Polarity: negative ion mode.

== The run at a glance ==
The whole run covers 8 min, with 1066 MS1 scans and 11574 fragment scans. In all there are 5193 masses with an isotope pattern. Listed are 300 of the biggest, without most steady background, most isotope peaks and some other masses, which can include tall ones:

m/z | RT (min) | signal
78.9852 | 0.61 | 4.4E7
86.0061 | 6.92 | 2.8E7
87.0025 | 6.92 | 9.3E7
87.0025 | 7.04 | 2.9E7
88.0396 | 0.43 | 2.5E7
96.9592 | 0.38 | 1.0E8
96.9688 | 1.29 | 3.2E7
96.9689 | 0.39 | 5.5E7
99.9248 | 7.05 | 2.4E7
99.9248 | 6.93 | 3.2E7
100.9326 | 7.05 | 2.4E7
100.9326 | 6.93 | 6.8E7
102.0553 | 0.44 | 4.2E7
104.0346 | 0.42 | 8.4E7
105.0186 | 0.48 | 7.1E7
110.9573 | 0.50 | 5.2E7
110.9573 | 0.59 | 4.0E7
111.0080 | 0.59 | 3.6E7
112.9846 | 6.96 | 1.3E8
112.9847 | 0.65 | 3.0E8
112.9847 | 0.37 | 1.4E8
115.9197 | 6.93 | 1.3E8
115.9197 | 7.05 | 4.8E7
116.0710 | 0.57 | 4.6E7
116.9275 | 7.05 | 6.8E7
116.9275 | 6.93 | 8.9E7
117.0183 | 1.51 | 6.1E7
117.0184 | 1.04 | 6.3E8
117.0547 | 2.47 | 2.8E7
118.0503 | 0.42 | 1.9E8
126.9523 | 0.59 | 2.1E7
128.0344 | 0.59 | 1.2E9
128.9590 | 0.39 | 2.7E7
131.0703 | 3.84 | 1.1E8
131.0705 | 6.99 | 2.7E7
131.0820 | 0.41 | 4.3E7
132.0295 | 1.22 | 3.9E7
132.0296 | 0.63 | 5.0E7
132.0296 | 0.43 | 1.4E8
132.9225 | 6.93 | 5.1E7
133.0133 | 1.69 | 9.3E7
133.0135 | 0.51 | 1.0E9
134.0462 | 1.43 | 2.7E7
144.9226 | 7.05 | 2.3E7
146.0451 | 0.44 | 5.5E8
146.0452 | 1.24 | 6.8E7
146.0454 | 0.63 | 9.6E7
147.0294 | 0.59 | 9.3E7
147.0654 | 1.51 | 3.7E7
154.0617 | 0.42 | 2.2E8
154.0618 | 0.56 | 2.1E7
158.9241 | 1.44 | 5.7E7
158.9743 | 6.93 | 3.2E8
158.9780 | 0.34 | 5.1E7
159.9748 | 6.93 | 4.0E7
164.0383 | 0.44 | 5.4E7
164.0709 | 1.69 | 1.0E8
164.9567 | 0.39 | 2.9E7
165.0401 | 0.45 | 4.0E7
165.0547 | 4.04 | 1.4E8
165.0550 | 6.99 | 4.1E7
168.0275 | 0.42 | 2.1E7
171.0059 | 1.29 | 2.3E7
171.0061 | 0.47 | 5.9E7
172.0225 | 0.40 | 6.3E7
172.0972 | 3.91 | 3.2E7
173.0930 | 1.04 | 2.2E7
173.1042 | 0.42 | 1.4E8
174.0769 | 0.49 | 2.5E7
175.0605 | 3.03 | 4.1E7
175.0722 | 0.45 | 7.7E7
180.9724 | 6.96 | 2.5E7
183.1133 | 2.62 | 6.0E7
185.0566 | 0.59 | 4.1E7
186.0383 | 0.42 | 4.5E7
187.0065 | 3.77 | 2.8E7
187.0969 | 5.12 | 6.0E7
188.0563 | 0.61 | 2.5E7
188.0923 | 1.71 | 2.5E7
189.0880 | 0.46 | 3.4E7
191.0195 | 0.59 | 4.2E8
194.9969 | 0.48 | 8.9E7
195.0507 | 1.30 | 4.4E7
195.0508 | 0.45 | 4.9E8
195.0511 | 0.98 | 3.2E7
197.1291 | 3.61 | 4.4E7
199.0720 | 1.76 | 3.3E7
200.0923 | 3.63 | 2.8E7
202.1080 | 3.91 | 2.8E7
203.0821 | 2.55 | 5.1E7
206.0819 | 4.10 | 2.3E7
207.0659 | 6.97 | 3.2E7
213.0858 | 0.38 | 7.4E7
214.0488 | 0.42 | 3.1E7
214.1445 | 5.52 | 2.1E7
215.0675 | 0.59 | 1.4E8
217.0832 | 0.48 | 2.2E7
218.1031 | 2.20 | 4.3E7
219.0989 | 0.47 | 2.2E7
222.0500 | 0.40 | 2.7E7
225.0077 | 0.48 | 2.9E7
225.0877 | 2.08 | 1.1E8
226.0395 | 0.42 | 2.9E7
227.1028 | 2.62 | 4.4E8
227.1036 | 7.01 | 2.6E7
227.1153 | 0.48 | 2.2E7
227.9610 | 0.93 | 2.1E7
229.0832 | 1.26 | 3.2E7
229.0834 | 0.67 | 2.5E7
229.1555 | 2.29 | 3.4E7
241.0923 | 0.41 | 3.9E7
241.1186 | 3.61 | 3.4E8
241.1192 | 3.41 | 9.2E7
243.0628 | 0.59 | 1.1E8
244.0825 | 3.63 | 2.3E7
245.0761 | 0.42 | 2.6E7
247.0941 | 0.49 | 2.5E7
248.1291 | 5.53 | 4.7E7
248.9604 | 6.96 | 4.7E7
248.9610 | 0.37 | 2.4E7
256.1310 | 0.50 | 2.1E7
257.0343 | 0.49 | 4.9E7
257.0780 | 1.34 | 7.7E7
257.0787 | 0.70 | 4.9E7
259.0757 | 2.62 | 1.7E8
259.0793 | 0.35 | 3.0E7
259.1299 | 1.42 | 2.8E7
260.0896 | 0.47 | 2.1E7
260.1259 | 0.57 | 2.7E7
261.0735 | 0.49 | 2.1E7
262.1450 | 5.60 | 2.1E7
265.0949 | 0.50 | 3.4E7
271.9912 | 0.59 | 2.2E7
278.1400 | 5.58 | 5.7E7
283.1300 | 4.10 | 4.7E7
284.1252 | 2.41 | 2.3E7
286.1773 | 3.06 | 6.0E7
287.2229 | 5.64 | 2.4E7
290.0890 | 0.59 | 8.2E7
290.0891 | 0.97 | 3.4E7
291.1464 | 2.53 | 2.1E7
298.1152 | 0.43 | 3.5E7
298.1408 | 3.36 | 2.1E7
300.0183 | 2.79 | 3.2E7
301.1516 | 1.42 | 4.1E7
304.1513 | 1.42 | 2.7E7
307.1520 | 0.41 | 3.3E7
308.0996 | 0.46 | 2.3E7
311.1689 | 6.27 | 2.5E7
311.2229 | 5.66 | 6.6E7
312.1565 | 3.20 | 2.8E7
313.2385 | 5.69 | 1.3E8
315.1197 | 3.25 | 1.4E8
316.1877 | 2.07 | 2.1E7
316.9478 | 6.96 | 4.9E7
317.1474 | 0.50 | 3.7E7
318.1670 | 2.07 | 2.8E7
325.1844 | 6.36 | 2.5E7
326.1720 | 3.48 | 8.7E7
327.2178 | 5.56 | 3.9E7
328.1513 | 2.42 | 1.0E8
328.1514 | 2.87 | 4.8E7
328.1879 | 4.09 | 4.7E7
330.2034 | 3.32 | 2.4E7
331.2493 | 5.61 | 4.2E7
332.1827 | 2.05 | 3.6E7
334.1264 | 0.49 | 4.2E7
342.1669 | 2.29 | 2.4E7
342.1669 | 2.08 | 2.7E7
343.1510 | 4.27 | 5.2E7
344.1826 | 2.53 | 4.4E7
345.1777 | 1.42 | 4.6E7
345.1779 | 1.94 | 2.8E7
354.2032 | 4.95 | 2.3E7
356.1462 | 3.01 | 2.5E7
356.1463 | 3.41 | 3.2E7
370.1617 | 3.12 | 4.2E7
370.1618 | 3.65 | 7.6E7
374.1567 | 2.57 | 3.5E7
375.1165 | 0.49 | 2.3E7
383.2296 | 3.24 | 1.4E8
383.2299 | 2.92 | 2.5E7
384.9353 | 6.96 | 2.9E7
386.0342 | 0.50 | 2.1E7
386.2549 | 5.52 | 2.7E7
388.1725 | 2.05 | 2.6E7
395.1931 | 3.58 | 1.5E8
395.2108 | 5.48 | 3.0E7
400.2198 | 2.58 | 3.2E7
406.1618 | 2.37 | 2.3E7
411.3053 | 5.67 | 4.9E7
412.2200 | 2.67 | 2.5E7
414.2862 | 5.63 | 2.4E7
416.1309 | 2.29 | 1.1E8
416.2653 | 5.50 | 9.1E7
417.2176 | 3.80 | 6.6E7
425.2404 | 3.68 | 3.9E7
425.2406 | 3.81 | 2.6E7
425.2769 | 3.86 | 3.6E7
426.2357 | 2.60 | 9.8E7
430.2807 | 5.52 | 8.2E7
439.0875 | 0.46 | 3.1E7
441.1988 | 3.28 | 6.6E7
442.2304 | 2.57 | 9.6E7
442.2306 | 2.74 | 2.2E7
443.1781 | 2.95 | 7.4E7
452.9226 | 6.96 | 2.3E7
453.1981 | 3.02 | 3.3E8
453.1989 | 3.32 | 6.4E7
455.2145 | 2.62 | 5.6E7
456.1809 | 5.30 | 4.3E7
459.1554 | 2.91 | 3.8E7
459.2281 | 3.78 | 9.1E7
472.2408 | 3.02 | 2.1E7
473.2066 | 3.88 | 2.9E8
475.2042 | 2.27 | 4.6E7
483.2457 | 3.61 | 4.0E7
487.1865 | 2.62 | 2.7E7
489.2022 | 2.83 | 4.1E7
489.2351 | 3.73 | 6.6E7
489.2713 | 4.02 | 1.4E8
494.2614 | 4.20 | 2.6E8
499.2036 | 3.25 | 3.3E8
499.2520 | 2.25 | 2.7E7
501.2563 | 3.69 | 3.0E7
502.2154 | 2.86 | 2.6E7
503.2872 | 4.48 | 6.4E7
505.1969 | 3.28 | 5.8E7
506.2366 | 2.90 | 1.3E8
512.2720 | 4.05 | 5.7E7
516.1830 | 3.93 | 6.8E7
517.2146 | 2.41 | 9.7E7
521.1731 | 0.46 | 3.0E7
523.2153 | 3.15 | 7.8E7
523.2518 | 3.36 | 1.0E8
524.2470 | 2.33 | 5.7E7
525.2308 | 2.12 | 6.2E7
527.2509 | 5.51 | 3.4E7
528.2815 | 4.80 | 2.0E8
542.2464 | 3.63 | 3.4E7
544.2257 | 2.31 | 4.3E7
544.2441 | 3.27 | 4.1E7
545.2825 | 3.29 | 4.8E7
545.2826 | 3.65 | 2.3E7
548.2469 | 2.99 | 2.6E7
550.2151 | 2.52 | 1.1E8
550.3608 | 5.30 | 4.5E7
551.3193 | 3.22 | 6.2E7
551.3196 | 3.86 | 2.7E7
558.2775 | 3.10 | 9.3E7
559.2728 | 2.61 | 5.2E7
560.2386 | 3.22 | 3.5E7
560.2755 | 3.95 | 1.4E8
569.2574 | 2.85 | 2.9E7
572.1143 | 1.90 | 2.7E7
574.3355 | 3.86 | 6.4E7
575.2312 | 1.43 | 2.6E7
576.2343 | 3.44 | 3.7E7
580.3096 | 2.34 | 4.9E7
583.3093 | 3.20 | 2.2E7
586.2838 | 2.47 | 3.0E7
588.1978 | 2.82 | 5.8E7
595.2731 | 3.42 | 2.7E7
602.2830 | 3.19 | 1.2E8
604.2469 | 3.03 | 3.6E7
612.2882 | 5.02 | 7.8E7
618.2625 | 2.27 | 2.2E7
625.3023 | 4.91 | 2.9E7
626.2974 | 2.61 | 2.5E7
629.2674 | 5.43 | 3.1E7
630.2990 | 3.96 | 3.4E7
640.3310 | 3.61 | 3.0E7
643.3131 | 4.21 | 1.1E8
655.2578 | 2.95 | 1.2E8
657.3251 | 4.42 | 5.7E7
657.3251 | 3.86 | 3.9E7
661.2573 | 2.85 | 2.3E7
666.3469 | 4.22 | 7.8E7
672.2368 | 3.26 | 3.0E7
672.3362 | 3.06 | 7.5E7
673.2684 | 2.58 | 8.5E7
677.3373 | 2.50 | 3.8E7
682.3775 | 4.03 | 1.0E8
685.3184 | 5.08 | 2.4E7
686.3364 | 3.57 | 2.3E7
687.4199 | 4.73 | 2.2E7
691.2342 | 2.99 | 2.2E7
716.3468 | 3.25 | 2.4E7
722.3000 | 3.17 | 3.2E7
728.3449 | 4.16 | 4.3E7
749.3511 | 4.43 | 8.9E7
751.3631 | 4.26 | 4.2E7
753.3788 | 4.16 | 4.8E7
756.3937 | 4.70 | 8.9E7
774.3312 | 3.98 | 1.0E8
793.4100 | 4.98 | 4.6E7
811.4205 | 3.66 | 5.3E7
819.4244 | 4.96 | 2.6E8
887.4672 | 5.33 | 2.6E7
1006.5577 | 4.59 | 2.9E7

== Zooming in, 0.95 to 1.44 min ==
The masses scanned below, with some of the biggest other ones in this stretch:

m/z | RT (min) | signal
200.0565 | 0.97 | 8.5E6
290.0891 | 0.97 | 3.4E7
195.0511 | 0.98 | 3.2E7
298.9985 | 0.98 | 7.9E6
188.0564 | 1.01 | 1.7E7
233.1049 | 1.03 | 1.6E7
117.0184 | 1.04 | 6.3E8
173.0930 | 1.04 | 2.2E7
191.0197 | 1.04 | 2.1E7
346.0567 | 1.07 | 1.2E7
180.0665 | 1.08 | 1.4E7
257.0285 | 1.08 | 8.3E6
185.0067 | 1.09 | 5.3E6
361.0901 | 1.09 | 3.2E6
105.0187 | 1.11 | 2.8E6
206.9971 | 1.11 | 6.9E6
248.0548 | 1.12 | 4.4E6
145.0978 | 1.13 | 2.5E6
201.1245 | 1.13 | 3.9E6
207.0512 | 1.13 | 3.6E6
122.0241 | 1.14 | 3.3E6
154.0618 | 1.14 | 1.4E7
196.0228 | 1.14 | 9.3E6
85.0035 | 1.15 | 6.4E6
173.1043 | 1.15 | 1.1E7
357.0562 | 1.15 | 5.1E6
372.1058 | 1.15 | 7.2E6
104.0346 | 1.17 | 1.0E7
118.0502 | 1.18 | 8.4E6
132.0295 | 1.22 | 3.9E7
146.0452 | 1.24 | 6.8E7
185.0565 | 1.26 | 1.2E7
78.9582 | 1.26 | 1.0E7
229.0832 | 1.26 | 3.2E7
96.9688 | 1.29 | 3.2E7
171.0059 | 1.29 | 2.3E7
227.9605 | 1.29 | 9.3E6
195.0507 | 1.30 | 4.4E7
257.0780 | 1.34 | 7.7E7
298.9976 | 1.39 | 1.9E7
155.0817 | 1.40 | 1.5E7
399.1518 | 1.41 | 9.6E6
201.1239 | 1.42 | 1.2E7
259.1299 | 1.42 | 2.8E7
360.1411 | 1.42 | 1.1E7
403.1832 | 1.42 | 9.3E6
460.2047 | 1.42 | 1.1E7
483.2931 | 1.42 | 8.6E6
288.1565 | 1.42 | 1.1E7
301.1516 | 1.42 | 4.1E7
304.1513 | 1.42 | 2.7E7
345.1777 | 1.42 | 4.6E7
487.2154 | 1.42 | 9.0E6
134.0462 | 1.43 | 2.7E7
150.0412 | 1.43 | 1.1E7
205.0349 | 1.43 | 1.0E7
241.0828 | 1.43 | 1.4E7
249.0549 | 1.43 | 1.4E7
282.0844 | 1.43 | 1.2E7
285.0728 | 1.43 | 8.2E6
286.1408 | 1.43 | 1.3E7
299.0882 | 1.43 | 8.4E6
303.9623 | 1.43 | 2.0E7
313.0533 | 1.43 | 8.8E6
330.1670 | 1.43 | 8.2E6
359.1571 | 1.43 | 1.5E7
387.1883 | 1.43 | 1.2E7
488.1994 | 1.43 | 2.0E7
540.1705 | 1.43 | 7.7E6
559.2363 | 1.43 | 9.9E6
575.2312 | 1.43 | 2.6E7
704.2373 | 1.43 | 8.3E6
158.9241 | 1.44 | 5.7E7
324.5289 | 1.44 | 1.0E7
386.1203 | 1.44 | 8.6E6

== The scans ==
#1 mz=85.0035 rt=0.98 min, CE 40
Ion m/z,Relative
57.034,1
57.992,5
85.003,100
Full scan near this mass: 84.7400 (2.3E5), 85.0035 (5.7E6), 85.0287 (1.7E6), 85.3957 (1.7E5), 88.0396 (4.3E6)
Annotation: Likely formula C2H2N2O2 ([M-H]-, ion C2HN2O2-). This scan alone may not settle the call.
Chance of each structure for C2H2N2O2 [M-H]-: 1-cyano-N-hydroxyformamide, N#CC(=O)NO (13%) | 1,2,4-oxadiazol-3-one, O=c1nco[nH]1 (6%) | 1,2,5-oxadiazol-3-one, Oc1cnon1 (in silico) (3%) | not listed (78%)
Peak assignments: 85.003 = precursor | 57.992 = CNO2- (HCN lost)

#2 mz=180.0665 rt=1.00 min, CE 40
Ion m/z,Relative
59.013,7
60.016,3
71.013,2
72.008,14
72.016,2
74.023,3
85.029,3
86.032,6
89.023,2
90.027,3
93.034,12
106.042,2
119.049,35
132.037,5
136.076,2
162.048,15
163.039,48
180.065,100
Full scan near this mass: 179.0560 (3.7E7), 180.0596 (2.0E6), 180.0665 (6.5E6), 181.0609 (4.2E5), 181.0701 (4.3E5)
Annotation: The ion is C9H10NO3-. Class: Carboxylic acids and derivatives.
Peak assignments: 180.065 = precursor | 163.039 = C9H7O3- (NH3 lost) | 136.076 = C8H10NO- (CO2 lost) | 119.049 = C8H7O- (CH3NO2 lost) | 93.034 = C6H5O- (C3H5NO2 lost) | 89.023 = C3H5O3- (C6H5N lost) | 85.029 = C4H5O2- (C5H5NO lost) | 74.023 = C2H4NO2- (C7H6O lost) | 72.008 = C2H2NO2- (C7H8O lost) | 71.013 = C3H3O2- (C6H7NO lost) | 59.013 = C2H3O2- (C7H7NO lost)

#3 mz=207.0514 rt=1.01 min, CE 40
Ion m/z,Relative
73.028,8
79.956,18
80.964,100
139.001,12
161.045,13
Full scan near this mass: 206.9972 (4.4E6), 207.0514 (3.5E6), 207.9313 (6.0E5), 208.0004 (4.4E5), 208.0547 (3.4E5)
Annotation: The ion is C7H11O7-. Much of the strong signal is not assigned to this ion. The spectrum may be mixed.

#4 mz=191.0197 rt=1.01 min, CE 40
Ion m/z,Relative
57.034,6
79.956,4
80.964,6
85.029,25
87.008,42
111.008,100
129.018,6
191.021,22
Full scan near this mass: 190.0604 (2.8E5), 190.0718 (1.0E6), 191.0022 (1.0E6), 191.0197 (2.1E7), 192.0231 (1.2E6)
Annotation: Citric acid, C6H8O7, [M-H]-, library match (level 2). SMILES O=C(O)CC(O)(CC(=O)O)C(=O)O Isomers are not excluded.
Peak assignments: 129.018 = C5H5O4- (CH2O3 lost) | 111.008 = C5H3O3- (CH4O4 lost) | 87.008 = C3H3O3- (C3H4O4 lost) | 85.029 = C4H5O2- (C2H2O5 lost) | 57.034 = C3H5O- (C3H2O6 lost)

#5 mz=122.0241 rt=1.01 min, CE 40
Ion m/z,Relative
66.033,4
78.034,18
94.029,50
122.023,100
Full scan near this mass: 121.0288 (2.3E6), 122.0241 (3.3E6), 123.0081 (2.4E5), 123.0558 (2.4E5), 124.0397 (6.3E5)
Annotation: Likely formula C6H5NO2 ([M-H]-, ion C6H4NO2-).
Chance of each structure for C6H5NO2 [M-H]-: Isonicotinic acid, O=C(O)c1ccncc1 (24%) | nicotinic acid, O=C(O)c1cccnc1 (10%) | 1,4-dihydrofuro[3,4-b]pyrrol-6-one, O=C1OCc2cc[nH]c21 (10%) | 2-hydroxy-4-iminocyclohexa-2,5-dien-1-one, N=C1C=CC(=O)C(O)=C1 (6%) | 1H-pyrrole-2,5-dicarbaldehyde, O=Cc1ccc(C=O)[nH]1 (5%) | not listed (45%)
Peak assignments: 122.023 = precursor | 94.029 = C5H4NO- (CO lost) | 78.034 = C5H4N- (CO2 lost) | 66.033 = C4H4N- (C2O2 lost)

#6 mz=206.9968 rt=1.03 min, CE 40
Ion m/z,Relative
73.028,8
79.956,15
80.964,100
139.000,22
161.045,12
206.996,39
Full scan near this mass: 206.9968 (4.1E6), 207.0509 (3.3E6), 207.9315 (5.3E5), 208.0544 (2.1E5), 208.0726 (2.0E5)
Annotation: Likely formula C6H8O6S ([M-H]-, ion C6H7O6S-).
Chance of each structure for C6H8O6S [M-H]-: hydroxy-[5-(hydroxymethyl)furan-2-yl]methanesulfonic acid, O=S(=O)(O)C(O)c1ccc(CO)o1 (31%) | 2-(2,5-dioxooxolan-3-yl)ethanesulfonic acid, O=C1CC(CCS(=O)(=O)O)C(=O)O1 (5%) | (4-methyl-2,5-dioxooxolan-3-yl)methanesulfonic acid, CC1C(=O)OC(=O)C1CS(=O)(=O)O (5%) | 4.5-Dimethyl-3-hydroxy-2,5-dihydrofuran-2-one sulfate, CC1=C(OS(=O)(=O)O)C(=O)OC1C (3%) | not listed (56%)
Peak assignments: 206.996 = precursor | 80.964 = HO3S- (C6H6O3 lost) | 73.028 = C3H5O2- (C3H2O4S lost)

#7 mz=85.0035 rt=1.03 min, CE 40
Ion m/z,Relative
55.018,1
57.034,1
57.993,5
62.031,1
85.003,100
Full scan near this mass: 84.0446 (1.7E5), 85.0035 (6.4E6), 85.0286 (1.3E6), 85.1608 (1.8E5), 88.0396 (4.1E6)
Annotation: Likely formula C2H2N2O2 ([M-H]-, ion C2HN2O2-).
Chance of each structure for C2H2N2O2 [M-H]-: 1-cyano-N-hydroxyformamide, N#CC(=O)NO (15%) | 1,2,4-oxadiazol-3-one, O=c1nco[nH]1 (6%) | 1,2,5-oxadiazol-3-one, Oc1cnon1 (in silico) (3%) | not listed (76%)
Peak assignments: 85.003 = precursor | 57.993 = CNO2- (HCN lost)

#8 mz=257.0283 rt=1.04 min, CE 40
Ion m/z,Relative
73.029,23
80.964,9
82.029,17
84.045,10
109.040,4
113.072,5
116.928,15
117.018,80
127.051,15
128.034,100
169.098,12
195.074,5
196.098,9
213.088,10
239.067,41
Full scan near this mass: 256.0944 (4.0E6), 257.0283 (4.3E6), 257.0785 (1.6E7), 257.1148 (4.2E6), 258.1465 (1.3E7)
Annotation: By mass alone: 82.029 C4H4NO-, 73.029 C3H5O2-. Formula: undetermined. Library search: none. The spectrum may be mixed.

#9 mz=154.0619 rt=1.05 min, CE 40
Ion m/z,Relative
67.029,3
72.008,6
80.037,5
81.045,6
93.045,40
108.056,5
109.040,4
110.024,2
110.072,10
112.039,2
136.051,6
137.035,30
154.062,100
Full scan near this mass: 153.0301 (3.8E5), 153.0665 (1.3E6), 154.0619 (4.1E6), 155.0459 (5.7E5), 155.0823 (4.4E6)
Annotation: [M-H]- of histidine (C6H9N3O2); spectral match. NC(Cc1c[nH]cn1)C(=O)O.
Peak assignments: 154.062 = precursor | 137.035 = C6H5N2O2- (NH3 lost) | 136.051 = C6H6N3O- (H2O lost) | 110.072 = C5H8N3- (CO2 lost) | 109.040 = C5H5N2O- (CH3NO lost) | 108.056 = C5H6N3- (CH2O2 lost) | 93.045 = C5H5N2- (CH3NO2 lost) | 81.045 = C4H5N2- (piece *Cc1c[nH]cn1) | 72.008 = C2H2NO2- (C4H6N2 lost) | 67.029 = C3H3N2- (C3H5NO2 lost)

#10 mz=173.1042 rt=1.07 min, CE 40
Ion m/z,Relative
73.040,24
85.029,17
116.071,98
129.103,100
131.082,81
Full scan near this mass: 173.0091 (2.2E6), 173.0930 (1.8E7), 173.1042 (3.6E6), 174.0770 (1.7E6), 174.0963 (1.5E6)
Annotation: Likely formula C6H14N4O2 ([M-H]-, ion C6H13N4O2-). The spectrum may be mixed.
Chance of each structure for C6H14N4O2 [M-H]-: Arginine, NC(N)=NCCCC(N)C(=O)O (45%) | not listed (55%)
Peak assignments: 131.082 = C5H11N2O2- (CH2N2 lost) | 116.071 = C5H10NO2- (CH3N3 lost) | 85.029 = C4H5O2- (C2H8N4 lost) | 73.040 = C2H5N2O- (C4H8N2O lost)

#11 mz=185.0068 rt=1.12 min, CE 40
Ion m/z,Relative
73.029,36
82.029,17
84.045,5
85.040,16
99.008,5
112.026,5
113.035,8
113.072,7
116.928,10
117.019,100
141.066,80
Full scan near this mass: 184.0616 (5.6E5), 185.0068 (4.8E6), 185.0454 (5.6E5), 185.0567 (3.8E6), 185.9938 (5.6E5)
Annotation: The ion is C5H6NaO6-. Another ion of the same compound would help confirm this.
Peak assignments: 117.019 = C4H5O4- (CHNaO2 lost) | 99.008 = C4H3O3- (CH3NaO3 lost) | 73.029 = C3H5O2- (C2HNaO4 lost)

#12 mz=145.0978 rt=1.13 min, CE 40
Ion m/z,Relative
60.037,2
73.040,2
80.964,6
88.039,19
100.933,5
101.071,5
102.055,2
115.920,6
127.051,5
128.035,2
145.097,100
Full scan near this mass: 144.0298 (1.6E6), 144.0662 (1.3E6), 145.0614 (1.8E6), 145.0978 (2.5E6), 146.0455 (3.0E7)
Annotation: The ion is C6H13N2O2-. Class: Carboxylic acids and derivatives.
Peak assignments: 145.097 = precursor | 102.055 = C4H8NO2- (C2H5N lost) | 101.071 = C4H9N2O- (C2H4O lost) | 88.039 = C3H6NO2- (C3H7N lost) | 73.040 = C2H5N2O- (C4H8O lost)

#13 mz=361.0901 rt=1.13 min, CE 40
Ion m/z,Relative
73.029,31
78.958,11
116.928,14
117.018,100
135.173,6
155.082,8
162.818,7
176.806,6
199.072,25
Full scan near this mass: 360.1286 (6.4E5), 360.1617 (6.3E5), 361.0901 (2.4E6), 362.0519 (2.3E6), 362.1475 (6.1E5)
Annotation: Ranked ion formulas (unconfirmed): C11H22O11P-, score 0.63; C12H18N4O7P-, score 0.16. The first would be C11H23O11P as [M-H]-. Assuming C11H22O11P-: assigned ions: 199.072 C6H16O5P-, 155.082 C5H16O3P-, 117.018 C4H5O4-, 78.958 O3P-, 73.029 C3H5O2-. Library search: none.

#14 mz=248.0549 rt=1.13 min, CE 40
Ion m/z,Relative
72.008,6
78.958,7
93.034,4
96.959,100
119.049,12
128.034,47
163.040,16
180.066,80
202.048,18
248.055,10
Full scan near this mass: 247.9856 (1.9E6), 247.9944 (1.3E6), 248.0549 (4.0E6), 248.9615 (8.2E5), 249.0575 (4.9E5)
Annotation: Precursor loses CH2O2 to 202.048. By mass alone: 128.034 C5H6NO3-, 72.008 C2H2NO2-. Formula: undetermined. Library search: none.

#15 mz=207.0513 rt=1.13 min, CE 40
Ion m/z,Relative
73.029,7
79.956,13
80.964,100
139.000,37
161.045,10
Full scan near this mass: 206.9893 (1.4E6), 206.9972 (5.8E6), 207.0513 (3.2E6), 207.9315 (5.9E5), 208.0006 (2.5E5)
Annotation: The ion is C7H11O7-. Much of the strong signal is not assigned to this ion. The spectrum may be mixed.

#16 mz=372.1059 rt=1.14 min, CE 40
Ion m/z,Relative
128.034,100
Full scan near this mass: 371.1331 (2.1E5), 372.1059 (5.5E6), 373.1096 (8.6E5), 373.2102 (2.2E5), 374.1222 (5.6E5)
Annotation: By mass alone: 128.034 C5H6NO3-. Formula: undetermined. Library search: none.

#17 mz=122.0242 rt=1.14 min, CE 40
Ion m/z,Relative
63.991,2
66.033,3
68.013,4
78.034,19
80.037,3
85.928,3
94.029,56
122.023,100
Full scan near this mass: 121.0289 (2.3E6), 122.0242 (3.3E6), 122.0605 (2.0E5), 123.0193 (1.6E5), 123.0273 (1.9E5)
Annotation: Likely formula C6H5NO2 ([M-H]-, ion C6H4NO2-).
Chance of each structure for C6H5NO2 [M-H]-: Isonicotinic acid, O=C(O)c1ccncc1 (24%) | nicotinic acid, O=C(O)c1cccnc1 (10%) | 1,4-dihydrofuro[3,4-b]pyrrol-6-one, O=C1OCc2cc[nH]c21 (10%) | 2-hydroxy-4-iminocyclohexa-2,5-dien-1-one, N=C1C=CC(=O)C(O)=C1 (6%) | 1H-pyrrole-2,5-dicarbaldehyde, O=Cc1ccc(C=O)[nH]1 (5%) | not listed (45%)
Peak assignments: 122.023 = precursor | 94.029 = C5H4NO- (CO lost) | 78.034 = C5H4N- (CO2 lost) | 68.013 = C3H2NO- (C3H2O lost) | 66.033 = C4H4N- (C2O2 lost)

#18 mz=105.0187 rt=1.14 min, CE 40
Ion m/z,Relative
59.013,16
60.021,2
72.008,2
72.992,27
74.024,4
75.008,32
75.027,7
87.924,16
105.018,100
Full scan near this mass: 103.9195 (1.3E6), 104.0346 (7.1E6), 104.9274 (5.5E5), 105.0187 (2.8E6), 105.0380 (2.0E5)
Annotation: The ion is C3H5O4-.
Peak assignments: 105.018 = precursor | 75.008 = C2H3O3- (CH2O lost) | 72.992 = C2HO3- (CH4O lost) | 59.013 = C2H3O2- (CH2O2 lost)

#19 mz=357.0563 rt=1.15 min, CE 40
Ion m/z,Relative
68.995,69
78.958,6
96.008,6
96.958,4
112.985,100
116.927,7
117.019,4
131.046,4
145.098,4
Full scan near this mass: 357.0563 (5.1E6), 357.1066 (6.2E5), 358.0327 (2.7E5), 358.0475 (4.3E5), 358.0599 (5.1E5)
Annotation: Likely inorganic or metal-containing ion.

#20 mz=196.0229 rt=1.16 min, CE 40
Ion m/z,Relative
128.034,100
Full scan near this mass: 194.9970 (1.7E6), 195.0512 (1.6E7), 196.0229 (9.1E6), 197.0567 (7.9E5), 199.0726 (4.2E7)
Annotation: Likely Pyroglutamic acid, O=C1CCC(C(=O)O)N1 (C5H7NO3, [M-H+HCOONa]-). Another ion of the same compound would help confirm this.
Peak assignments: 128.034 = C5H6NO3- (CHNaO2 lost)

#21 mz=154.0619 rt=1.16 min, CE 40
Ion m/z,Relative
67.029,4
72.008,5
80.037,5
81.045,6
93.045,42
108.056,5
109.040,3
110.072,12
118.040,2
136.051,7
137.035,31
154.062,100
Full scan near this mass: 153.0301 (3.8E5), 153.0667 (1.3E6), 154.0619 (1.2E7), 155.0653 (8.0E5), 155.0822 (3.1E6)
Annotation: histidine, C6H9N3O2, [M-H]-, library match (level 2). SMILES NC(Cc1c[nH]cn1)C(=O)O.
Peak assignments: 154.062 = precursor | 137.035 = C6H5N2O2- (NH3 lost) | 136.051 = C6H6N3O- (H2O lost) | 118.040 = C6H4N3- (2 H2O lost) | 110.072 = C5H8N3- (CO2 lost) | 109.040 = C5H5N2O- (CH3NO lost) | 108.056 = C5H6N3- (CH2O2 lost) | 93.045 = C5H5N2- (CH3NO2 lost) | 81.045 = C4H5N2- (piece *Cc1c[nH]cn1) | 72.008 = C2H2NO2- (C4H6N2 lost) | 67.029 = C3H3N2- (C3H5NO2 lost)

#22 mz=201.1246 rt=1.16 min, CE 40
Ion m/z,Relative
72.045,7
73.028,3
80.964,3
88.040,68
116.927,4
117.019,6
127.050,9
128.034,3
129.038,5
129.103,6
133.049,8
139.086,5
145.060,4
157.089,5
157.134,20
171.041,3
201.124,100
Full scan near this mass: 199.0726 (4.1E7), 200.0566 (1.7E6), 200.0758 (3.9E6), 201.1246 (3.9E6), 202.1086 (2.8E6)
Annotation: Likely formula C9H18N2O3 ([M-H]-, ion C9H17N2O3-). Class: Carboxylic acids and derivatives.
Peak assignments: 201.124 = precursor | 157.134 = C8H17N2O- (CO2 lost) | 145.060 = C5H9N2O3- (C4H8 lost) | 139.086 = C7H11N2O- (C2H6O2 lost) | 129.103 = C6H13N2O- (C3H4O2 lost) | 128.034 = C5H6NO3- (C4H11N lost) | 127.050 = C5H7N2O2- (C4H10O lost) | 88.040 = C3H6NO2- (C6H11NO lost) | 73.028 = C3H5O2- (C6H12N2O lost) | 72.045 = C3H6NO- (C6H11NO2 lost)

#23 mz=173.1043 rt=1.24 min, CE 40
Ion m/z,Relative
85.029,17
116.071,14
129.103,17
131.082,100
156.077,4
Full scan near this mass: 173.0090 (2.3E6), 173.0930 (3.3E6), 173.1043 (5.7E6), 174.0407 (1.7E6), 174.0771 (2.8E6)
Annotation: Likely formula C6H14N4O2 ([M-H]-, ion C6H13N4O2-). Class: Carboxylic acids and derivatives.
Chance of each structure for C6H14N4O2 [M-H]-: Arginine, NC(N)=NCCCC(N)C(=O)O (46%) | not listed (54%)
Peak assignments: 156.077 = C6H10N3O2- (NH3 lost) | 131.082 = C5H11N2O2- (CH2N2 lost) | 116.071 = C5H10NO2- (CH3N3 lost) | 85.029 = C4H5O2- (C2H8N4 lost)

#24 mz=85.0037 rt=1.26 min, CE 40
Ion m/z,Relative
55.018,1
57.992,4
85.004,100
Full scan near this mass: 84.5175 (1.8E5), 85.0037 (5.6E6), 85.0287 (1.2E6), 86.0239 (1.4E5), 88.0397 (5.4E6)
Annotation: Likely formula C2H2N2O2 ([M-H]-, ion C2HN2O2-). This scan alone may not settle the call.
Chance of each structure for C2H2N2O2 [M-H]-: 1-cyano-N-hydroxyformamide, N#CC(=O)NO (13%) | 1,2,4-oxadiazol-3-one, O=c1nco[nH]1 (6%) | 1,2,5-oxadiazol-3-one, Oc1cnon1 (in silico) (3%) | not listed (78%)
Peak assignments: 85.004 = precursor | 57.992 = CNO2- (HCN lost)

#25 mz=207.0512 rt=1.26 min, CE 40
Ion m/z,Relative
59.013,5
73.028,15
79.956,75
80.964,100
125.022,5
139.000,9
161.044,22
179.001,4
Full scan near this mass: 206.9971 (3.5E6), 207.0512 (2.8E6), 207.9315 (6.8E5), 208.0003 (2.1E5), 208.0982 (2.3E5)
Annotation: The ion is C7H11O7-. Much of the strong signal is not assigned to this ion. The spectrum may be mixed.

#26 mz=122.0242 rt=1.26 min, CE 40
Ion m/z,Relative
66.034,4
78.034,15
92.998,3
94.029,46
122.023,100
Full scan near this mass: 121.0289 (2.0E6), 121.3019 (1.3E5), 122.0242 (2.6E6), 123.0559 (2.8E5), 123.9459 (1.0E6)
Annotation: Likely formula C6H5NO2 ([M-H]-, ion C6H4NO2-).
Chance of each structure for C6H5NO2 [M-H]-: Isonicotinic acid, O=C(O)c1ccncc1 (24%) | nicotinic acid, O=C(O)c1cccnc1 (10%) | 1,4-dihydrofuro[3,4-b]pyrrol-6-one, O=C1OCc2cc[nH]c21 (10%) | 2-hydroxy-4-iminocyclohexa-2,5-dien-1-one, N=C1C=CC(=O)C(O)=C1 (6%) | 1H-pyrrole-2,5-dicarbaldehyde, O=Cc1ccc(C=O)[nH]1 (5%) | not listed (45%)
Peak assignments: 122.023 = precursor | 94.029 = C5H4NO- (CO lost) | 78.034 = C5H4N- (CO2 lost) | 66.034 = C4H4N- (C2O2 lost)

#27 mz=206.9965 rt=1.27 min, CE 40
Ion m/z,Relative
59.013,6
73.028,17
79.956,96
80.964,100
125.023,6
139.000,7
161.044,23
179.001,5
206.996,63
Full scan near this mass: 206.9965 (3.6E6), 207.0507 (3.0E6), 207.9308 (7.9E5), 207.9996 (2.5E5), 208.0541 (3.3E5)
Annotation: Likely formula C6H8O6S ([M-H]-, ion C6H7O6S-).
Chance of each structure for C6H8O6S [M-H]-: hydroxy-[5-(hydroxymethyl)furan-2-yl]methanesulfonic acid, O=S(=O)(O)C(O)c1ccc(CO)o1 (31%) | 2-(2,5-dioxooxolan-3-yl)ethanesulfonic acid, O=C1CC(CCS(=O)(=O)O)C(=O)O1 (5%) | (4-methyl-2,5-dioxooxolan-3-yl)methanesulfonic acid, CC1C(=O)OC(=O)C1CS(=O)(=O)O (5%) | 4.5-Dimethyl-3-hydroxy-2,5-dihydrofuran-2-one sulfate, CC1=C(OS(=O)(=O)O)C(=O)OC1C (3%) | not listed (56%)
Peak assignments: 206.996 = precursor | 179.001 = C5H7O5S- (CO lost) | 125.023 = C6H5O3- (H2O3S lost) | 80.964 = HO3S- (C6H6O3 lost) | 73.028 = C3H5O2- (C3H2O4S lost) | 59.013 = C2H3O2- (C4H4O4S lost)

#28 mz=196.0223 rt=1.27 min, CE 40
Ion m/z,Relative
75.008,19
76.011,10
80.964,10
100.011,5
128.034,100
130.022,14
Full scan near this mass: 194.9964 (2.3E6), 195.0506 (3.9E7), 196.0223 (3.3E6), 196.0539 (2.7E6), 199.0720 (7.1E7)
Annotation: Likely Pyroglutamic acid, O=C1CCC(C(=O)O)N1 (C5H7NO3, [M-H+HCOONa]-). Class: Carboxylic acids and derivatives. Another ion of the same compound would help confirm this.
Peak assignments: 128.034 = C5H6NO3- (CHNaO2 lost) | 75.008 = C2H3O3- (C4H4NNaO2 lost)

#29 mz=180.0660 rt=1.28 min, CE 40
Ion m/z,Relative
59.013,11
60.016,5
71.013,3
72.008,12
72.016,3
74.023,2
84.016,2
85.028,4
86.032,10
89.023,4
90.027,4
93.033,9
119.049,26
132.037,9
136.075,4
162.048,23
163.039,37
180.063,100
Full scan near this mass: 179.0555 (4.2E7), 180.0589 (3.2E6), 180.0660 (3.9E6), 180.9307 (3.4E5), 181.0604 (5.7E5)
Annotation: Precursor loses NH3 to 163.039. By mass alone: 74.023 C2H4NO2-, 72.008 C2H2NO2-, 71.013 C3H3O2-, 59.013 C2H3O2-. Formula: undetermined. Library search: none.

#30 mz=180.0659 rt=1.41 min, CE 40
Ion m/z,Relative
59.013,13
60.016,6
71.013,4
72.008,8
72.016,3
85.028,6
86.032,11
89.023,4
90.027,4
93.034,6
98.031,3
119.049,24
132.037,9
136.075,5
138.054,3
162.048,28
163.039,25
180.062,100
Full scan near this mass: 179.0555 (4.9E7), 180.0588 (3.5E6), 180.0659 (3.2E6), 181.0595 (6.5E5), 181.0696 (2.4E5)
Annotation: Precursor loses NH3 to 163.039. By mass alone: 85.028 C4H5O2-, 72.008 C2H2NO2-, 71.013 C3H3O2-, 59.013 C2H3O2-. Formula: undetermined. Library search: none. The spectrum may be mixed.

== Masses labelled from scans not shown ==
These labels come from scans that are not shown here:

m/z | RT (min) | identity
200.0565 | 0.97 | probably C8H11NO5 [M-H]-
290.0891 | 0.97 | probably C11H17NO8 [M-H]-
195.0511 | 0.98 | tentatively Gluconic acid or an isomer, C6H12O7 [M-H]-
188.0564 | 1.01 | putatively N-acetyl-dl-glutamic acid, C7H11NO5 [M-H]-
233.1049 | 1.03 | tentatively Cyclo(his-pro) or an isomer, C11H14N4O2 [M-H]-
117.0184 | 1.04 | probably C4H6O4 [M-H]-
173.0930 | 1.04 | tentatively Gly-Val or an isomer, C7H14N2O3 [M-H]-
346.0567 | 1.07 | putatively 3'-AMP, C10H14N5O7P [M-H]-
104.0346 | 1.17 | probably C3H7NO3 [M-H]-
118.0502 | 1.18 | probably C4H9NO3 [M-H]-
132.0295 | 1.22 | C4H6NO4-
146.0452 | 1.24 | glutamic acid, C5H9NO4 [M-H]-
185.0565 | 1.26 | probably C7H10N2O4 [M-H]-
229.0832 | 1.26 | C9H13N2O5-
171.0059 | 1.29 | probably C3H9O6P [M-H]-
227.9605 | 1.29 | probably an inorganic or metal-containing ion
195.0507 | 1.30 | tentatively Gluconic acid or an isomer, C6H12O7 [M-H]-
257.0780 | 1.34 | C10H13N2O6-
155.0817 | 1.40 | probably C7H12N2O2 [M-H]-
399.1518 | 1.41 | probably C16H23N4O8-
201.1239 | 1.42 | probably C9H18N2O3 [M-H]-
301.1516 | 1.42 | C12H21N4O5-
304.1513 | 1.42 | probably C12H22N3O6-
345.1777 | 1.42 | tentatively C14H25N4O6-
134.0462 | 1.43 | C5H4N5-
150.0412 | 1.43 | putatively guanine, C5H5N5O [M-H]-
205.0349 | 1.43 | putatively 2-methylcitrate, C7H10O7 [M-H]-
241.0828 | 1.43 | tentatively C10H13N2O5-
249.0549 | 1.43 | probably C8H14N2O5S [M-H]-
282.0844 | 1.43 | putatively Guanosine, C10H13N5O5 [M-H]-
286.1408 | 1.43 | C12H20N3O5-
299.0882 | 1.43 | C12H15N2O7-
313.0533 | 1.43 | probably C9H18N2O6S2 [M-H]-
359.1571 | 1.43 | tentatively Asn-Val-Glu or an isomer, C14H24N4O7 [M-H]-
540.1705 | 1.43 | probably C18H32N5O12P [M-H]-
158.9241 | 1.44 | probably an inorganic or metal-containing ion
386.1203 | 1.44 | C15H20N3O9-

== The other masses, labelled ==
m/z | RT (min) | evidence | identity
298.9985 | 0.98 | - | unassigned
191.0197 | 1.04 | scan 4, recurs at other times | putatively Citric acid, C6H8O7 [M-H]- (perhaps background, or a peak's tail)
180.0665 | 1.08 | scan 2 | C9H10NO3-
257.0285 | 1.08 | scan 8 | unassigned
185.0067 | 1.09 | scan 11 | probably C5H6NaO6-
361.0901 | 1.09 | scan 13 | unassigned
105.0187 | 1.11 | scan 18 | C3H5O4-
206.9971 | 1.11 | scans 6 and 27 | probably C6H8O6S [M-H]-
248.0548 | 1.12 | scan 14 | unassigned
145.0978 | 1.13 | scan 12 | C6H13N2O2-
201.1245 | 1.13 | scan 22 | probably C9H18N2O3 [M-H]-
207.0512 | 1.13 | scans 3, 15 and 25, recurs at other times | probably C7H11O7- (the spectrum may be mixed) (perhaps background, or a peak's tail)
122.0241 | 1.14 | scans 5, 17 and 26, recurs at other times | probably C6H5NO2 [M-H]- (perhaps background, or a peak's tail)
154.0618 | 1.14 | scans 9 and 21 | putatively histidine, C6H9N3O2 [M-H]-
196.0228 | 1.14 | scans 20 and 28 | likely Pyroglutamic acid, C5H7NO3 [M-H+HCOONa]-
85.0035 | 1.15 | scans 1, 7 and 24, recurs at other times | probably C2H2N2O2 [M-H]- (perhaps background, or a peak's tail)
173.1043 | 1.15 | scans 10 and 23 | probably C6H14N4O2 [M-H]- (the spectrum may be mixed)
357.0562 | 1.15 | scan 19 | probably an inorganic or metal-containing ion
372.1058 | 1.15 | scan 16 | unassigned
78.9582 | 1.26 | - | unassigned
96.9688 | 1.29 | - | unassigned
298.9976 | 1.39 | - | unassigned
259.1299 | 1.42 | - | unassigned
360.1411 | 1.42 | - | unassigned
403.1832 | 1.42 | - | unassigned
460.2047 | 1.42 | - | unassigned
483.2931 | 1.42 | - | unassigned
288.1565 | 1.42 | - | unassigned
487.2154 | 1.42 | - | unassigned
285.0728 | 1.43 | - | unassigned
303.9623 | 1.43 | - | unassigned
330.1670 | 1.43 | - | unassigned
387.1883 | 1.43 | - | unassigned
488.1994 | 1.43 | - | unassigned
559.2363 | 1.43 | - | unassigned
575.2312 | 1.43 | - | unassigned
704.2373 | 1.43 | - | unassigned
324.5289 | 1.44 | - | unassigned